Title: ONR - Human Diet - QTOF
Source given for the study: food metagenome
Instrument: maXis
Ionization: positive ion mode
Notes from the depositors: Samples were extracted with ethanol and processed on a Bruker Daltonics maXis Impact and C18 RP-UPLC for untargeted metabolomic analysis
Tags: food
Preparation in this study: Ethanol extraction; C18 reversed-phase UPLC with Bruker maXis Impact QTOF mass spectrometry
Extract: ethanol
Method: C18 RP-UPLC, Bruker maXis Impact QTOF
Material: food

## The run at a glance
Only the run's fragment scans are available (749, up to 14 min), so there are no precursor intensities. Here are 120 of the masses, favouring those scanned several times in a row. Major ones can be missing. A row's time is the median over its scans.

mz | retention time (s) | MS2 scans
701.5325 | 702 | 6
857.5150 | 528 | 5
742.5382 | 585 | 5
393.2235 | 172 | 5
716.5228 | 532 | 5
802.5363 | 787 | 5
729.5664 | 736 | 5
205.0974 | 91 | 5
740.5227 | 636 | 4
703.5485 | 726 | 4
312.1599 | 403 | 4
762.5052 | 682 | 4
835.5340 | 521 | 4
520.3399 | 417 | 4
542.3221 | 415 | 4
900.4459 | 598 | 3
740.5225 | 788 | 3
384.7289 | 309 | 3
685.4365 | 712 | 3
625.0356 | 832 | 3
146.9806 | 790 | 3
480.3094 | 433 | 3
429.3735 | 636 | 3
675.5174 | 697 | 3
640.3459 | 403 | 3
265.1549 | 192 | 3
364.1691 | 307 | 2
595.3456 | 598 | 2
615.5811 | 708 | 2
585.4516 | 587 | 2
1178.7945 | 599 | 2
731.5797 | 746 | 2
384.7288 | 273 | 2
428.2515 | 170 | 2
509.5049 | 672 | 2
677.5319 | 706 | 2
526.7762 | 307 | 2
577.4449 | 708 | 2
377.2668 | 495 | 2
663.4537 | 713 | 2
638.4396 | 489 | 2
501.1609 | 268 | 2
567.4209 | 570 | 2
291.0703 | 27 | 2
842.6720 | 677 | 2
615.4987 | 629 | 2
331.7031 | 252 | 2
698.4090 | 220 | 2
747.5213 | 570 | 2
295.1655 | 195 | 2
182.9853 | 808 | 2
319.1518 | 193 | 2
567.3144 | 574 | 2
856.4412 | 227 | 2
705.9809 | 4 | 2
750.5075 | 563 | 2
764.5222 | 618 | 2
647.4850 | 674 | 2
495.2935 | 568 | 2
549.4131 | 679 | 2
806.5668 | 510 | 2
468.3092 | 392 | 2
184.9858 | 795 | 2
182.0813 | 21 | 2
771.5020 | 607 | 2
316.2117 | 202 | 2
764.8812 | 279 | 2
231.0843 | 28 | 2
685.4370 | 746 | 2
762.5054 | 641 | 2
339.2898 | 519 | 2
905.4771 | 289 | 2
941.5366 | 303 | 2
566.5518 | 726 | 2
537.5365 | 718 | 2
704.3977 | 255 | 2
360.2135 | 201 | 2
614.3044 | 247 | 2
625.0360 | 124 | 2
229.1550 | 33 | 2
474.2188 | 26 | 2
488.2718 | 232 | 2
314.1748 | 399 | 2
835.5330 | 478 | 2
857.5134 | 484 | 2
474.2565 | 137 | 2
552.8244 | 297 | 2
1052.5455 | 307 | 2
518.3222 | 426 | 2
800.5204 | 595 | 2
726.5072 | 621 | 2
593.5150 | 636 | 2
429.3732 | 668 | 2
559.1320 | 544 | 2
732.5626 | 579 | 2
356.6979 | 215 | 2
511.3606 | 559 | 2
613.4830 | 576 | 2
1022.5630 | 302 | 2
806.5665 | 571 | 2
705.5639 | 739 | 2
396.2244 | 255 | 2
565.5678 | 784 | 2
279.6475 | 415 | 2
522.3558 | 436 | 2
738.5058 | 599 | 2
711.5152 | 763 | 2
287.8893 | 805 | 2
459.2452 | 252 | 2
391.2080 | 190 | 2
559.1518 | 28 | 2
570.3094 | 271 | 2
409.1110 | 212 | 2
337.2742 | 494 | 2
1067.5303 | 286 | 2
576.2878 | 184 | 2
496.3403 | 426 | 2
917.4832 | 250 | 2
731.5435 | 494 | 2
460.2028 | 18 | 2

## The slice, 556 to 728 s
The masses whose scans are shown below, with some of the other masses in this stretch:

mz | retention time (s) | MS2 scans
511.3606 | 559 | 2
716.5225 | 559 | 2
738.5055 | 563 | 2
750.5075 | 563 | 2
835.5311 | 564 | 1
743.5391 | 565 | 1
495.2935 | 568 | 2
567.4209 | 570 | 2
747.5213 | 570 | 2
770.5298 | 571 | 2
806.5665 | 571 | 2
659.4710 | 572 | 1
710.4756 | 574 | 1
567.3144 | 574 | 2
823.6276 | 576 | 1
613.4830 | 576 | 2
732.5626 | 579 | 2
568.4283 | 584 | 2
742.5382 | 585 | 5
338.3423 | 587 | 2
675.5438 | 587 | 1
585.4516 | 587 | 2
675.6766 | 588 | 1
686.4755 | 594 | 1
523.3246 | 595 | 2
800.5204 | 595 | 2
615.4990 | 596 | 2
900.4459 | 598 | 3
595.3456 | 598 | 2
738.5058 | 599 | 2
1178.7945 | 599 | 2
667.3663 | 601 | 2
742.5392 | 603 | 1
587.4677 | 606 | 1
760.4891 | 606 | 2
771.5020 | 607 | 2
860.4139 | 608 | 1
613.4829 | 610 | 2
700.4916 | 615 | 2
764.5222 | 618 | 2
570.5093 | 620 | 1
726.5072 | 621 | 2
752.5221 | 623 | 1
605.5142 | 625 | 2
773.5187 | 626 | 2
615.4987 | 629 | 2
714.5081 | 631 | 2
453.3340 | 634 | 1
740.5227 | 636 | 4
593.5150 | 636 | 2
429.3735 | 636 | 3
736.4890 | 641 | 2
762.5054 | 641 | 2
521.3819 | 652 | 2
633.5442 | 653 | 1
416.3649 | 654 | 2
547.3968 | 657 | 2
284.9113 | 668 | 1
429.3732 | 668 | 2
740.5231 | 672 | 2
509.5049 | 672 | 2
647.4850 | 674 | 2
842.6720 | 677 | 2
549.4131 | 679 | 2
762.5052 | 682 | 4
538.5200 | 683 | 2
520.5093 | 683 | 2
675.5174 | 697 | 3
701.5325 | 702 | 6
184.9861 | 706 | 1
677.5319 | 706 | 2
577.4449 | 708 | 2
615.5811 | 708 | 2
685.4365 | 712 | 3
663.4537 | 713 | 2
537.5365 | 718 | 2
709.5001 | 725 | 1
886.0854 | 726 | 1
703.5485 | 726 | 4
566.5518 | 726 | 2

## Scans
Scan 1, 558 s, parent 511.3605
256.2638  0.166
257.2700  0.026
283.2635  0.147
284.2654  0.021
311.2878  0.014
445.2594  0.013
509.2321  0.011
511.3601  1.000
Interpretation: Unassigned.

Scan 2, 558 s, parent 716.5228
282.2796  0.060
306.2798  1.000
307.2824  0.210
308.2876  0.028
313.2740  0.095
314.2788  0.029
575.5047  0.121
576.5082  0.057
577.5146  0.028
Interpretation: Tentatively LNAPE 16:0/N-18:2, CCCCCC=CCC=CCCCCCCCC(=O)NCCOP(=O)(O)OCC(O)COC(=O)CCCCCCCCCCCCCCC or a related isomer (C39H74NO8P, [M+H]+). (p = 0.69). Class: Glycerophospholipids.
Peaks:
575.5047 = C37H67O4+ (loss of C2H8NO4P)
313.2740 = C19H37O3+
306.2798 = C20H36NO+
282.2796 = C18H36NO+

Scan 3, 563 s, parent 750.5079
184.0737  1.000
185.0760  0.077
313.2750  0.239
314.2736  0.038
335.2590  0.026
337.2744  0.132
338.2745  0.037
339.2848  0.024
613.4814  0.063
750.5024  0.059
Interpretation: [M+H]+ of PC 34:6, C42H72NO8P (rule-based lipid annotation). Only the total of carbons and double bonds is known.
Peaks:
750.5024 = C42H73NO8P+ precursor
337.2744 = C21H37O3+
313.2750 = C19H37O3+
184.0737 = C5H15NO4P+

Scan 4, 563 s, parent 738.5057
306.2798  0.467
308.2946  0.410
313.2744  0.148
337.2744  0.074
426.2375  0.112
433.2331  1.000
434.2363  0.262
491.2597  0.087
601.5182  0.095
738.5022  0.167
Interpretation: Elutes with scan 2, and the two masses fit one molecule, C39H74NO8P, as [M+H]+ there and [M+Na]+ here. Likely LNAPE 16:0/N-18:2, CCCCCC=CCC=CCCCCCCCC(=O)NCCOP(=O)(O)OCC(O)COC(=O)CCCCCCCCCCCCCCC or a close isomer (C39H74NO8P, [M+Na]+). (p = 0.78). Class: Glycerophospholipids.
Peaks:
738.5022 = C39H74NNaO8P+ precursor
601.5182 = C37H70NaO4+ (loss of C2H4NO4P)
433.2331 = C19H39NaO7P+
426.2375 = C20H38NNaO5P+
337.2744 = C21H37O3+
313.2744 = C19H37O3+
308.2946 = C20H38NO+
306.2798 = C20H36NO+

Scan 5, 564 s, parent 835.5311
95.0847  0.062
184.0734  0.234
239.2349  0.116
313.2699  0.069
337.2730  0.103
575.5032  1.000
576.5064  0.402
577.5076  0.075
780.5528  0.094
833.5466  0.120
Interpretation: Tentatively the lipid PI 34:2 (C43H79O13P, [M+H]+). (p = 0.61).
Peaks:
575.5032 = C37H67O4+
337.2730 = C21H37O3+
95.0847 = C7H11+

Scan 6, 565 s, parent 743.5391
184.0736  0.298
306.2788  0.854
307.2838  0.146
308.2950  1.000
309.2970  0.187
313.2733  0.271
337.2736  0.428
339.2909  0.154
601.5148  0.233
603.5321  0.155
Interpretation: Tentative composition C41H77NO8P+. The selected precursor is its M+1 isotope peak. (p = 0.74)

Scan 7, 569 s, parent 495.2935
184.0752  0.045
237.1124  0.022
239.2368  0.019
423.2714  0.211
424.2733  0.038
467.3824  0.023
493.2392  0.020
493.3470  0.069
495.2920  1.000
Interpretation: Tentative composition C25H44NaO8+. This scan alone may not settle the call. (p = 0.69).
Peaks:
495.2920 = C25H44NaO8+ precursor
423.2714 = C22H40NaO6+ (loss of C3H4O2)
239.2368 = C16H31O+
237.1124 = C13H17O4+

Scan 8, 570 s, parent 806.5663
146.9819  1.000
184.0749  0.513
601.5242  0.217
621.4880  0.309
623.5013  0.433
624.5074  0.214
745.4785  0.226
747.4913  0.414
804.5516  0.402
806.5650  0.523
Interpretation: Tentative composition C44H82NNaO8P+. This scan alone may not settle the call. (p = 0.69).
Peaks:
806.5650 = C44H82NNaO8P+ precursor
601.5242 = C42H67NO+•
146.9819 = C2H5NaO4P+

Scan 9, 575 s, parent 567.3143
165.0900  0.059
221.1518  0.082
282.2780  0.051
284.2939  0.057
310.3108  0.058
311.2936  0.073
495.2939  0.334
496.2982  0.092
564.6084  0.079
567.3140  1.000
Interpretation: Unassigned.

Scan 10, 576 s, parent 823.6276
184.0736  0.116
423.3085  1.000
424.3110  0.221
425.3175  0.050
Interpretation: Tentative composition C46H88NaO10+. (p = 0.81).
Peaks:
423.3085 = C23H44NaO5+

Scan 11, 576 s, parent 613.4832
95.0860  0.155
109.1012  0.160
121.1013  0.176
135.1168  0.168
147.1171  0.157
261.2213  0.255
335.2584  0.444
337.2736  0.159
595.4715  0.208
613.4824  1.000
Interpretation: Composition C39H65O5+; not identified further. (p = 1.00).
Peaks:
613.4824 = C39H65O5+ precursor
595.4715 = C39H63O4+ (loss of H2O)
337.2736 = C21H37O3+
335.2584 = C21H35O3+
261.2213 = C18H29O+
147.1171 = C11H15+
135.1168 = C10H15+
121.1013 = C9H13+
109.1012 = C8H13+
95.0860 = C7H11+

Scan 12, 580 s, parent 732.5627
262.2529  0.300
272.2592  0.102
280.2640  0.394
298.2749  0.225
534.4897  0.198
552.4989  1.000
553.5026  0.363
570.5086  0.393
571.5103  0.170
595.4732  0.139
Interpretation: Likely formula C40H77NO10 ([M+H]+, ion C40H78NO10+). (p = 0.99).
Peaks:
570.5086 = C34H68NO5+ (loss of C6H10O5)
552.4989 = C34H66NO4+ (loss of C6H12O6)
534.4897 = C34H64NO3+ (loss of C6H14O7)
298.2749 = C18H36NO2+
280.2640 = C18H34NO+
272.2592 = C16H34NO2+
262.2529 = C18H32N+

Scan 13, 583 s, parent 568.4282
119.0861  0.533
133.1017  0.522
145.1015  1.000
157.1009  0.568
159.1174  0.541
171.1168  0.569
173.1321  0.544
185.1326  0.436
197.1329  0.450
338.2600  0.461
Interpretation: By mass alone: 171.1168 C13H15+, 159.1174 C12H15+, 157.1009 C12H13+, 145.1015 C11H13+, 133.1017 C10H13+, 119.0861 C9H11+. Formula candidates: C36H59NO2P+ 0.11.

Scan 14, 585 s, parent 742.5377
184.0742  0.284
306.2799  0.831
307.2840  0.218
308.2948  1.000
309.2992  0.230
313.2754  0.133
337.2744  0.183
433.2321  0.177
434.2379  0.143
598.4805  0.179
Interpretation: Tentative composition C41H77NO8P+. (p = 0.68).
Peaks:
598.4805 = C31H69NO7P+ (loss of C10H8O)
337.2744 = C21H37O3+
308.2948 = C20H38NO+
306.2799 = C20H36NO+
184.0742 = C5H15NO4P+

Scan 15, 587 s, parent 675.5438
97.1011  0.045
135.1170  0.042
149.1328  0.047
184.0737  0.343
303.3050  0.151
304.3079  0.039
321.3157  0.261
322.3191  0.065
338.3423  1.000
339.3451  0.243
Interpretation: Tentatively the lipid SM 32:1;O2 (C37H75N2O6P, [M+H]+). This ion alone may not settle the call. (p = 0.55).
Peaks:
338.3423 = C22H44NO+
321.3157 = C22H41O+
303.3050 = C22H39+
184.0737 = C5H15NO4P+
149.1328 = C11H17+
135.1170 = C10H15+
97.1011 = C7H13+

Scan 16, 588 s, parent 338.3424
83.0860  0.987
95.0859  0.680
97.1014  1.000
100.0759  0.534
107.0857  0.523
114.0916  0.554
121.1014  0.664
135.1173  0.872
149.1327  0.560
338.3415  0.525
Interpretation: Composition C22H44NO+; not identified further. (p = 1.00).
Peaks:
338.3415 = C22H44NO+ precursor
149.1327 = C11H17+
135.1173 = C10H15+
121.1014 = C9H13+
114.0916 = C6H12NO+
107.0857 = C8H11+
100.0759 = C5H10NO+
97.1014 = C7H13+
95.0859 = C7H11+
83.0860 = C6H11+

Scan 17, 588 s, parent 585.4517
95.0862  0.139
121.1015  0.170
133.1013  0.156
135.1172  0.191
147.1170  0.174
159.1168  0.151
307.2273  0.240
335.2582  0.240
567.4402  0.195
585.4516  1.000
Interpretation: Composition C37H61O5+; not identified further. (p = 1.00). Class: Glycerolipids.
Peaks:
585.4516 = C37H61O5+ precursor
567.4402 = C37H59O4+ (loss of H2O)
335.2582 = C21H35O3+
307.2273 = C19H31O3+
159.1168 = C12H15+
147.1170 = C11H15+
135.1172 = C10H15+
133.1013 = C10H13+
121.1015 = C9H13+
95.0862 = C7H11+

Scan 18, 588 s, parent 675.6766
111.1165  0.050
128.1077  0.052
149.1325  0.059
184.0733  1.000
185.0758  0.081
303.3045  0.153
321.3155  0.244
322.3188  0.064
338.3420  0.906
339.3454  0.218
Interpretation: Possibly a dimer of the ion at 338.3420. By mass alone: 149.1325 C11H17+, 128.1077 C7H14NO+, 111.1165 C8H15+.

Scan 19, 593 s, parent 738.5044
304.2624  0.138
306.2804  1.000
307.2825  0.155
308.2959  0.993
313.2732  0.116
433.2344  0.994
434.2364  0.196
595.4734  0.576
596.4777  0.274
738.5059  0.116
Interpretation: Likely LNAPE 16:0/N-18:2, CCCCCC=CCC=CCCCCCCCC(=O)NCCOP(=O)(O)OCC(O)COC(=O)CCCCCCCCCCCCCCC or a close isomer (C39H74NO8P, [M+Na]+). (p = 0.76). Class: Glycerophospholipids.
Peaks:
738.5059 = C39H74NNaO8P+ precursor
595.4734 = C35H66NO4P+•
313.2732 = C19H37O3+
308.2959 = C20H38NO+
306.2804 = C20H36NO+
304.2624 = C18H35NNaO+

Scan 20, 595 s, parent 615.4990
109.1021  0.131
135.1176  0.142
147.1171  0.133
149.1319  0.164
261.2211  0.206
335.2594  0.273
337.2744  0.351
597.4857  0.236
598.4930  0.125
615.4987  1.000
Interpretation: Tentative composition C39H67O5+.
Peaks:
615.4987 = C39H67O5+ precursor
337.2744 = C21H37O3+
335.2594 = C21H35O3+
261.2211 = C18H29O+
149.1319 = C11H17+
147.1171 = C11H15+
135.1176 = C10H15+
109.1021 = C8H13+

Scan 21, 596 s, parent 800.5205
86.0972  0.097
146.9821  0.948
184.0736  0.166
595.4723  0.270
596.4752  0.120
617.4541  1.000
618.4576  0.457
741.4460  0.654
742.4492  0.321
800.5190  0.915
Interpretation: Composition C44H76NNaO8P+; not identified further. (p = 0.97).
Peaks:
800.5190 = C44H76NNaO8P+ precursor
741.4460 = C41H67NaO8P+ (loss of C3H9N)
146.9821 = C2H5NaO4P+
86.0972 = C5H12N+

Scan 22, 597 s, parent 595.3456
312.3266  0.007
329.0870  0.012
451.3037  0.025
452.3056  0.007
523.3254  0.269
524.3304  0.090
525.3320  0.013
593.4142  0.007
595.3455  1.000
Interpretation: Likely formula C30H52O10 ([M+Na]+, ion C30H52NaO10+). (p = 0.97). Class: Carboxylic acids and derivatives.
Structure candidates for C30H52O10 [M+Na]+, most likely first:
CC(C)CCCCCCCCCCCCCCC(=O)OC(C)C(=O)OC(C)C(=O)OC(C)C(=O)OC(C)C(=O)O: 23%
CCCCCCCCCCCCCCCCCC(=O)OC(C)C(=O)OC(C)C(=O)OC(C)C(=O)OC(C)C(=O)O: 15%
none of these: 62%
Peaks:
595.3455 = C30H52NaO10+ precursor
523.3254 = C27H48NaO8+ (loss of C3H4O2)
451.3037 = C24H44NaO6+ (loss of C6H8O4)
329.0870 = C14H17O9+

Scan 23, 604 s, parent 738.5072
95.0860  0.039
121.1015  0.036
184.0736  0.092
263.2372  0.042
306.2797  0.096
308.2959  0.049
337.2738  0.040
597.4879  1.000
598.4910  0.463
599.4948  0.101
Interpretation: Composition C41H73NO8P+; not identified further. (p = 1.00).
Peaks:
597.4879 = C39H65O4+ (loss of C2H8NO4P)
337.2738 = C21H37O3+
308.2959 = C20H38NO+
306.2797 = C20H36NO+
263.2372 = C18H31O+
184.0736 = C5H15NO4P+

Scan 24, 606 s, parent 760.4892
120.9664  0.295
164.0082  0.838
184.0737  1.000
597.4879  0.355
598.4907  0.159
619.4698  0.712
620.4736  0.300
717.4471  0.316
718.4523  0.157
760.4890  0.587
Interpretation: Composition C41H72NNaO8P+; not identified further. (p = 0.98).
Peaks:
760.4890 = C41H72NNaO8P+ precursor
717.4471 = C39H67NaO8P+ (loss of C2H5N)
619.4698 = C39H64NaO4+ (loss of C2H8NO4P)
164.0082 = C2H8NNaO4P+

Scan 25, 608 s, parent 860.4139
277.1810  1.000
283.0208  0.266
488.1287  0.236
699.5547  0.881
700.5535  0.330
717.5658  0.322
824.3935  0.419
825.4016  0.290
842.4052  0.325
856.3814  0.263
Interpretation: Precursor loses H2O to 842.4052, 2 H2O to 824.3935.

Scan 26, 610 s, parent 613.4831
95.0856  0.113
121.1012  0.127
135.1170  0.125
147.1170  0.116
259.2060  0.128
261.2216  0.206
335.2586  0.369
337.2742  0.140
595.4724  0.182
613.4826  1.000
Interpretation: Likely formula C39H64O5 ([M+H]+, ion C39H65O5+). (p = 0.96).
Peaks:
613.4826 = C39H65O5+ precursor
595.4724 = C39H63O4+ (loss of H2O)
337.2742 = C21H37O3+
335.2586 = C21H35O3+
261.2216 = C18H29O+
259.2060 = C18H27O+
147.1170 = C11H15+
135.1170 = C10H15+
121.1012 = C9H13+
95.0856 = C7H11+

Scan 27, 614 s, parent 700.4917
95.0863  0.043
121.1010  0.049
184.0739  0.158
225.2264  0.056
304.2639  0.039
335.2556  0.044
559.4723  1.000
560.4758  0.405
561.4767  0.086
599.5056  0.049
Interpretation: Composition C38H71NO8P+; not identified further. (p = 1.00).
Peaks:
559.4723 = C36H63O4+ (loss of C2H8NO4P)
184.0739 = C5H15NO4P+
121.1010 = C9H13+
95.0863 = C7H11+

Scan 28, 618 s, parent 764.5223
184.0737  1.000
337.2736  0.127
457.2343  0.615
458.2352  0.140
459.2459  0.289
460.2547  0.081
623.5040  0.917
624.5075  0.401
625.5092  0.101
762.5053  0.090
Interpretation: Composition C43H75NO8P+; not identified further. (p = 0.94).
Peaks:
623.5040 = C41H67O4+ (loss of C2H8NO4P)
457.2343 = C23H38O7P+
337.2736 = C21H37O3+
184.0737 = C5H15NO4P+

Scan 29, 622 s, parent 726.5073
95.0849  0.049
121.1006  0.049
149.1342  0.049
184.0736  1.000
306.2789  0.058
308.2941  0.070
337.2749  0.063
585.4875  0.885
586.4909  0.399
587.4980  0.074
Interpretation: Composition C40H73NO8P+; not identified further. (p = 0.99).
Peaks:
585.4875 = C38H65O4+ (loss of C2H8NO4P)
337.2749 = C21H37O3+
306.2789 = C20H36NO+
184.0736 = C5H15NO4P+
121.1006 = C9H13+
95.0849 = C7H11+

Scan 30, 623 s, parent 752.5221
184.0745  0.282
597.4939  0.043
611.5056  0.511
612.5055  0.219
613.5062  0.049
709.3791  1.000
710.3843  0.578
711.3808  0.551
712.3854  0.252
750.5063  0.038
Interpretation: Composition C42H75NO8P+; not identified further. Much of the strong signal is not assigned to this ion.

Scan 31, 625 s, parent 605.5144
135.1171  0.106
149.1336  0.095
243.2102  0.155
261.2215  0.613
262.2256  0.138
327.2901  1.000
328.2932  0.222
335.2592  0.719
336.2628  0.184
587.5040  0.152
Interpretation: Likely formula C38H68O5 ([M+H]+, ion C38H69O5+). (p = 0.99).
Peaks:
587.5040 = C38H67O4+ (loss of H2O)
335.2592 = C21H35O3+
327.2901 = C20H39O3+
261.2215 = C18H29O+
243.2102 = C18H27+
149.1336 = C11H17+
135.1171 = C10H15+

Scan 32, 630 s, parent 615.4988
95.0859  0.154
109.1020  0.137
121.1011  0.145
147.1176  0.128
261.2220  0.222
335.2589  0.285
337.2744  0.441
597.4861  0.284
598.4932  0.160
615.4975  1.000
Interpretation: Tentative composition C39H67O5+.
Peaks:
615.4975 = C39H67O5+ precursor
337.2744 = C21H37O3+
335.2589 = C21H35O3+
261.2220 = C18H29O+
147.1176 = C11H15+
121.1011 = C9H13+
109.1020 = C8H13+
95.0859 = C7H11+

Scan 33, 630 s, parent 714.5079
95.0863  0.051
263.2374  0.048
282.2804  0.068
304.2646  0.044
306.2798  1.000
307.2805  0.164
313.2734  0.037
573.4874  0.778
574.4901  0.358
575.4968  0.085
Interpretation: Level 3: PE 34:3 | C39H72NO8P | [M+H]+.
Peaks:
573.4874 = C37H65O4+ (loss of C2H8NO4P)
306.2798 = C20H36NO+
304.2646 = C20H34NO+
282.2804 = C18H36NO+
263.2374 = C18H31O+
95.0863 = C7H11+

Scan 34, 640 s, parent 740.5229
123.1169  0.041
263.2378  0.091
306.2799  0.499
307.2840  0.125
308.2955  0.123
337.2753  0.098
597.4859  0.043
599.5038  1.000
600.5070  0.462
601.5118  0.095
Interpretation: Level 3: PE 36:4 | C41H74NO8P | [M+H]+.
Peaks:
599.5038 = C39H67O4+ (loss of C2H8NO4P)
597.4859 = C32H70O7P+ (loss of C9H5NO)
337.2753 = C21H37O3+
308.2955 = C20H38NO+
306.2799 = C20H36NO+
263.2378 = C18H31O+
123.1169 = C9H15+

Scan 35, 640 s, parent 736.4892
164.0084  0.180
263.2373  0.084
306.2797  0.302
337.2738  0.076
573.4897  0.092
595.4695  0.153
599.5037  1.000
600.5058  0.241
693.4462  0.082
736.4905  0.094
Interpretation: Likely formula C39H72NO8P ([M+Na]+, ion C39H72NNaO8P+). (p = 0.96). Class: Glycerophospholipids.
Peaks:
736.4905 = C39H72NNaO8P+ precursor
693.4462 = C37H67NaO8P+ (loss of C2H5N)
599.5037 = C37H68NaO4+ (loss of C2H4NO4P)
595.4695 = C37H64NaO4+ (loss of C2H8NO4P)
573.4897 = C37H65O4+ (loss of C2H7NNaO4P)
337.2738 = C21H37O3+
306.2797 = C20H36NO+
263.2373 = C18H31O+
164.0084 = C2H8NNaO4P+

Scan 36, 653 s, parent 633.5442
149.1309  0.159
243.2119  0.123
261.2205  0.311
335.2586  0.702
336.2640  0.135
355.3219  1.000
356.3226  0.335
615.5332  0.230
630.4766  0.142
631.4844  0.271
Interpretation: Likely formula C40H72O5 ([M+H]+, ion C40H73O5+). (p = 0.95).
Peaks:
355.3219 = C22H43O3+
335.2586 = C21H35O3+
243.2119 = C18H27+

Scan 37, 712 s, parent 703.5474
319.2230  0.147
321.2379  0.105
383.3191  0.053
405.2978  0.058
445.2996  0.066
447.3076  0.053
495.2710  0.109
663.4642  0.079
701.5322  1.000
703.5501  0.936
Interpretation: Formula candidates: C38H75N2O9+ 0.24.

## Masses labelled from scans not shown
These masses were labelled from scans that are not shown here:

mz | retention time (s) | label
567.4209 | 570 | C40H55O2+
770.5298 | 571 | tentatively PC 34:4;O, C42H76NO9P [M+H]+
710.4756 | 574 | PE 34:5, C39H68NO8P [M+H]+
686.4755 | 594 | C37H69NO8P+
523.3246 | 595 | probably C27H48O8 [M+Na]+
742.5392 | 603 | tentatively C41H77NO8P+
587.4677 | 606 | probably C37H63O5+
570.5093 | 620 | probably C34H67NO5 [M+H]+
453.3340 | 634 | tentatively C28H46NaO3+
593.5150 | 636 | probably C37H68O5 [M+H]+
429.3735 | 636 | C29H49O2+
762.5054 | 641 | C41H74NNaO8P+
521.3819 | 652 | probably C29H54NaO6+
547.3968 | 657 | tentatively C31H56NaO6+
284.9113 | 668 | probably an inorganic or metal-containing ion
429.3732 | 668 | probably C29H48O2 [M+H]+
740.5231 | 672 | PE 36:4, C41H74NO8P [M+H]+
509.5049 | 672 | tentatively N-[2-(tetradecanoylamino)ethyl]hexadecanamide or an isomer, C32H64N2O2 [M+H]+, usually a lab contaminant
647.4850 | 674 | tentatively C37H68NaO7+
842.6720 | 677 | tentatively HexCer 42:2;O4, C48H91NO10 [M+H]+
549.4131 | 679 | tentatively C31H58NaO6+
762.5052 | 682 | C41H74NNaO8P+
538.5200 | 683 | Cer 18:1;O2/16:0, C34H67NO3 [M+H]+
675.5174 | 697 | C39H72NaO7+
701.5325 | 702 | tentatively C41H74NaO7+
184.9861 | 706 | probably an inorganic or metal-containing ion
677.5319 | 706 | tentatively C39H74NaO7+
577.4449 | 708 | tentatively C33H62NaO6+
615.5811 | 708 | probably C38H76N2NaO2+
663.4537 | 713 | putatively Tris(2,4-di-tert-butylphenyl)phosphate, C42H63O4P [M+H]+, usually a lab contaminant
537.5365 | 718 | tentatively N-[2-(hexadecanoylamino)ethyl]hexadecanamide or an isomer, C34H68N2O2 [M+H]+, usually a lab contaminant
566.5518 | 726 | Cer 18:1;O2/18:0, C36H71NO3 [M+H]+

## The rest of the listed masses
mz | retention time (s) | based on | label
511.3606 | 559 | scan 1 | unknown
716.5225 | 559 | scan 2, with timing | probably [M+H]+ of the molecule that gives 738.5055 (likely LNAPE 16:0/N-18:2 or an isomer)
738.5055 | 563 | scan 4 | likely LNAPE 16:0/N-18:2 or an isomer, C39H74NO8P [M+Na]+
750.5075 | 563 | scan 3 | PC 34:6, C42H72NO8P [M+H]+
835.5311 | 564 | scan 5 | tentatively PI 34:2, C43H79O13P [M+H]+
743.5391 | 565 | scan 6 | perhaps an isotope peak of C41H77NO8P+
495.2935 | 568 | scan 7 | tentatively C25H44NaO8+
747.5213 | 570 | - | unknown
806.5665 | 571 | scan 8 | tentatively C44H82NNaO8P+
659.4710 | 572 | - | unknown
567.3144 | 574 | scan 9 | unknown
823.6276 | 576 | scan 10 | tentatively C46H88NaO10+
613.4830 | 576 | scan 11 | C39H65O5+
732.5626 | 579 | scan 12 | probably C40H77NO10 [M+H]+
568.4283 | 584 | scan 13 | unknown
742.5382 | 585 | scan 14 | tentatively C41H77NO8P+
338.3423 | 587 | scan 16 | C22H44NO+
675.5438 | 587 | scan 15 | tentatively SM 32:1;O2, C37H75N2O6P [M+H]+
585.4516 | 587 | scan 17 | C37H61O5+
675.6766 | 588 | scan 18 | unknown
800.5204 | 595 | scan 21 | C44H76NNaO8P+
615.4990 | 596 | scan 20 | tentatively C39H67O5+
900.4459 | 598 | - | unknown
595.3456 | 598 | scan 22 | probably C30H52O10 [M+Na]+
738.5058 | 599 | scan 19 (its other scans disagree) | likely LNAPE 16:0/N-18:2 or an isomer, C39H74NO8P [M+Na]+
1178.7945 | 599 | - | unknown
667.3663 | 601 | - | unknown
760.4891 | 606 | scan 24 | C41H72NNaO8P+
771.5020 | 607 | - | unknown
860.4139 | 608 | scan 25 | unknown
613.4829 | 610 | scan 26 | probably C39H64O5 [M+H]+
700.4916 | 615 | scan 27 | C38H71NO8P+
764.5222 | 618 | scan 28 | C43H75NO8P+
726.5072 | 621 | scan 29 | C40H73NO8P+
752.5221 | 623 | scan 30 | probably C42H75NO8P+ (the spectrum may be mixed)
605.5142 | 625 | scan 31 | probably C38H68O5 [M+H]+
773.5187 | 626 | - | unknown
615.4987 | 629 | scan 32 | tentatively C39H67O5+
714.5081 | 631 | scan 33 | PE 34:3, C39H72NO8P [M+H]+
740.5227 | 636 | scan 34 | PE 36:4, C41H74NO8P [M+H]+
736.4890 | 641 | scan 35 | probably C39H72NO8P [M+Na]+
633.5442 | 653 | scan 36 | probably C40H72O5 [M+H]+
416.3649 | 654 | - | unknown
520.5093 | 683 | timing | probably [M+H-H2O]+ of the molecule that gives 538.5200 (Cer 18:1;O2/16:0)
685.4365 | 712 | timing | probably [M+Na]+ of the molecule that gives 663.4537 (putatively Tris(2,4-di-tert-butylphenyl)phosphate), usually a lab contaminant
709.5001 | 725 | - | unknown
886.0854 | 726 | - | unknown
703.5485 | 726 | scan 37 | unknown

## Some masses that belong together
- At 563 s, 2 masses probably come from one molecule, likely LNAPE 16:0/N-18:2 or an isomer (C39H74NO8P): 738.5055 [M+Na]+ and 716.5225 [M+H]+.
- At 683 s, 2 masses probably come from one molecule, Cer 18:1;O2/16:0 (C34H67NO3): 538.5200 [M+H]+ and 520.5093 [M+H-H2O]+.
- At 713 s, 2 masses probably come from one molecule, putatively Tris(2,4-di-tert-butylphenyl)phosphate (C42H63O4P), usually a lab contaminant: 663.4537 [M+H]+ and 685.4365 [M+Na]+.